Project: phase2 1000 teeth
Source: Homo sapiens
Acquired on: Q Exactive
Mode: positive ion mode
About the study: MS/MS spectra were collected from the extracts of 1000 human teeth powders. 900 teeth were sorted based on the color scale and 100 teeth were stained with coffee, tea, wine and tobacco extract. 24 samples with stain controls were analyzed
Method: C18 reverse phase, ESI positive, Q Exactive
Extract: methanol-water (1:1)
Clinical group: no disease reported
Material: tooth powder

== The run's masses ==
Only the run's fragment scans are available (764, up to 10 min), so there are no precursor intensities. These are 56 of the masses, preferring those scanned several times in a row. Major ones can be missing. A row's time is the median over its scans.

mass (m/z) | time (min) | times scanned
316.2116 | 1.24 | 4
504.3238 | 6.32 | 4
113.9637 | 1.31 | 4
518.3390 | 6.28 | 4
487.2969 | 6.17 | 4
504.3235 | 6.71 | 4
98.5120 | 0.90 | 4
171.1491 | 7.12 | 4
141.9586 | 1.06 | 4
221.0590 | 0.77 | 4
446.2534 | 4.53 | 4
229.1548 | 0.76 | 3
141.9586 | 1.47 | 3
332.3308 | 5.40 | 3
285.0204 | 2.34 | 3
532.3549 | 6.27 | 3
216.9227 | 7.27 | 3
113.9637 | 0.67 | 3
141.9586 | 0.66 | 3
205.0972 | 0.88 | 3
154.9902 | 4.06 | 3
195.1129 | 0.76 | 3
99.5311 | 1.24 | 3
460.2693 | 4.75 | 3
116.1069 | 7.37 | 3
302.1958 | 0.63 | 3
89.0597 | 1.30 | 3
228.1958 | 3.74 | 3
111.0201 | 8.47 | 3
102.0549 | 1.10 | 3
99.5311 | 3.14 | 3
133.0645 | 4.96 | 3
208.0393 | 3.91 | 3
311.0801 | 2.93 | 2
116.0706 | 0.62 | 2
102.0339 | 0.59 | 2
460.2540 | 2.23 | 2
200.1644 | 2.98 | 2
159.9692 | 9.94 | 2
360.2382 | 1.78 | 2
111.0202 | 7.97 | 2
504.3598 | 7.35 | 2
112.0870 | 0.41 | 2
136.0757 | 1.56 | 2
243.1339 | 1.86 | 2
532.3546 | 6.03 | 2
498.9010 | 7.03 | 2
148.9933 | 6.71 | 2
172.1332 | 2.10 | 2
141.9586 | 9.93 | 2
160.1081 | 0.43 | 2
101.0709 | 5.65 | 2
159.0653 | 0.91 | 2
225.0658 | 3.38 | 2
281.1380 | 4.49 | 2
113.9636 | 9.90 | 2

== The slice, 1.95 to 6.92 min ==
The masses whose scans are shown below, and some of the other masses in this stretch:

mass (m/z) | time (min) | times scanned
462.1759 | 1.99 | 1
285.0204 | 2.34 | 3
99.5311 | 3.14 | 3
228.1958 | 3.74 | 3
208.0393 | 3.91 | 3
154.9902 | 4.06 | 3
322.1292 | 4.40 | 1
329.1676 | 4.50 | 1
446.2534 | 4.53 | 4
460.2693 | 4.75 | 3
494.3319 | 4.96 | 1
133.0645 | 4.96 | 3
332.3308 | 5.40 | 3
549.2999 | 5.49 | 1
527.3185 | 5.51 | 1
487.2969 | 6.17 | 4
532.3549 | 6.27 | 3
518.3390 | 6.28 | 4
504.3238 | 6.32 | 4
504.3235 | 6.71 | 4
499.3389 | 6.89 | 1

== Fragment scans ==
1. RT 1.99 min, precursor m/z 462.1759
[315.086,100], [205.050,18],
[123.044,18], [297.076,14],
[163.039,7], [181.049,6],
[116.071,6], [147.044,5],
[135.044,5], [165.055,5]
Best ion formula, uncertain: C23H28NO9+. Confidence 0.80.
Peaks: 116.071 C5H10NO2+ | 123.044 C7H7O2+ | 135.044 C8H7O2+ | 147.044 C9H7O2+ | 163.039 C9H7O3+ | 165.055 C9H9O3+ | 181.049 C9H9O4+ | 205.050 C11H9O4+ | 297.076 C17H13O5+ | 315.086 C17H15O6+

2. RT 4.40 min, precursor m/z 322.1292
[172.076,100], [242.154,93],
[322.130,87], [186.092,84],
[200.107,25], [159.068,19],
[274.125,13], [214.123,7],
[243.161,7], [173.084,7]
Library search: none. Formula candidates: C16H20NO6+ 0.73; C17H24NOS2+ 0.13. Assuming C16H20NO6+: peaks explained: 214.123 C14H16NO+, 200.107 C13H14NO+, 186.092 C12H12NO+, 172.076 C11H10NO+.

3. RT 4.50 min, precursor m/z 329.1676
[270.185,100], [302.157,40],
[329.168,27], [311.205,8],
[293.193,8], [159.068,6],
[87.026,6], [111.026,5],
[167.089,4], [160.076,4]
Likely formula C19H24N2OS ([M+H]+, ion C19H25N2OS+). Confidence 0.90.
Peaks: 87.026 C4H7S+ | 111.026 C6H7S+ | 160.076 C10H10NO+ | 167.089 C10H15S+ | 270.185 C18H24NO+ | 302.157 C18H24NOS+ | 329.168 C19H25N2OS+ precursor

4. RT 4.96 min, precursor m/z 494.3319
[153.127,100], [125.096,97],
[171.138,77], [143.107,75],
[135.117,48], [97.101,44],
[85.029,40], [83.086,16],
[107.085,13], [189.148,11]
Likely formula C24H44O9 ([M+NH4]+, ion C24H48NO9+). Confidence 1.00.
Chance of each structure for C24H44O9 [M+NH4]+: CCCCCCCC(CC(=O)O)OC(=O)CC(CCCCC)OC1OC(C)C(O)C(O)C1O 20% | CCCCCCCC(CC(=O)OC(CCCCC)CC(=O)O)OC1OC(C)C(O)C(O)C1O (in silico) 4% | not listed 76%
Peaks: 83.086 C6H11+ | 85.029 C4H5O2+ | 97.101 C7H13+ | 107.085 C8H11+ | 125.096 C8H13O+ | 135.117 C10H15+ | 143.107 C8H15O2+ | 153.127 C10H17O+ | 171.138 C10H19O2+ | 189.148 C10H21O3+

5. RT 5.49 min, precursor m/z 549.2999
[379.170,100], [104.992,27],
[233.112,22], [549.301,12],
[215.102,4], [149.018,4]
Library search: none. Formula candidates: C29H45N2O6S+ 0.14.

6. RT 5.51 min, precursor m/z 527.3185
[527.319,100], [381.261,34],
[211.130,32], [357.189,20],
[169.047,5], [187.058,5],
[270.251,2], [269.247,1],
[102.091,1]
Likely Rha-C10-C10, CCCCCCCC(CC(=O)O)OC(=O)CC(CCCCCCC)OC1OC(C)C(O)C(O)C1O or a close isomer (C26H48O9, [M+Na]+). Confidence 0.79. Likely class: Fatty Acyls.
Peaks: 169.047 C6H10NaO4+ | 187.058 C6H12NaO5+ | 211.130 C10H20NaO3+ | 269.247 C17H33O2+ | 381.261 C20H38NaO5+ | 527.319 C26H48NaO9+ precursor

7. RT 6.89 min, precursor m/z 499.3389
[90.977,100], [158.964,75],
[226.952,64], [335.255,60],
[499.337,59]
Best ion formula, uncertain: C29H48NaO5+. Another ion of the same compound would help confirm this. Much of the strong signal is not assigned to this ion.

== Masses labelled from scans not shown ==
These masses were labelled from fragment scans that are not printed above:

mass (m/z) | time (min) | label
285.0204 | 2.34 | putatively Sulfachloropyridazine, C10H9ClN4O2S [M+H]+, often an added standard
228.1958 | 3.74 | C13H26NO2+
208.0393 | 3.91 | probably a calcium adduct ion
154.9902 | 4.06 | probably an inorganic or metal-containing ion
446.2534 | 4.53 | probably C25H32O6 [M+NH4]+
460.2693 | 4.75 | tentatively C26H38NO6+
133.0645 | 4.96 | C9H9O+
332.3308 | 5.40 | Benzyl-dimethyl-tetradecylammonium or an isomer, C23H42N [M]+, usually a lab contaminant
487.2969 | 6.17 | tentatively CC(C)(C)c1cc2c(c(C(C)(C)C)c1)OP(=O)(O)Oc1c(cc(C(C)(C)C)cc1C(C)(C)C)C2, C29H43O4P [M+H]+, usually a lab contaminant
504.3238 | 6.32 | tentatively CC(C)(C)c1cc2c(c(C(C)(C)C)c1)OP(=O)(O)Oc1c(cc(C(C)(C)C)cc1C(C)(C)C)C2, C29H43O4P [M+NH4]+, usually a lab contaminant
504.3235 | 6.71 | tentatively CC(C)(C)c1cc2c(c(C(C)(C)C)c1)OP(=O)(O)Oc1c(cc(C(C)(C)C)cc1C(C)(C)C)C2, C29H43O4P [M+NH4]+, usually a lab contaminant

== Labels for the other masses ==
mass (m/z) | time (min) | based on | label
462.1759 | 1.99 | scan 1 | tentatively C23H28NO9+
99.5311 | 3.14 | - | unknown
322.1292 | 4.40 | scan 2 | unknown
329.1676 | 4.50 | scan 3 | probably C19H24N2OS [M+H]+
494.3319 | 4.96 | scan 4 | probably C24H44O9 [M+NH4]+
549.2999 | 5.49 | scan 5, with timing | probably [M+2Na-H]+ of the molecule that gives 527.3185 (likely Rha-C10-C10 or an isomer)
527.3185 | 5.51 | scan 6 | likely Rha-C10-C10 or an isomer, C26H48O9 [M+Na]+
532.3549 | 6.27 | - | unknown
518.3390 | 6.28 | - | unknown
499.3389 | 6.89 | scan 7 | tentatively C29H48NaO5+ (the spectrum may be mixed)

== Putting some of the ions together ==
- At 5.51 min, 2 masses probably come from one molecule, likely Rha-C10-C10 or an isomer (C26H48O9): 527.3185 [M+Na]+ and 549.2999 [M+2Na-H]+.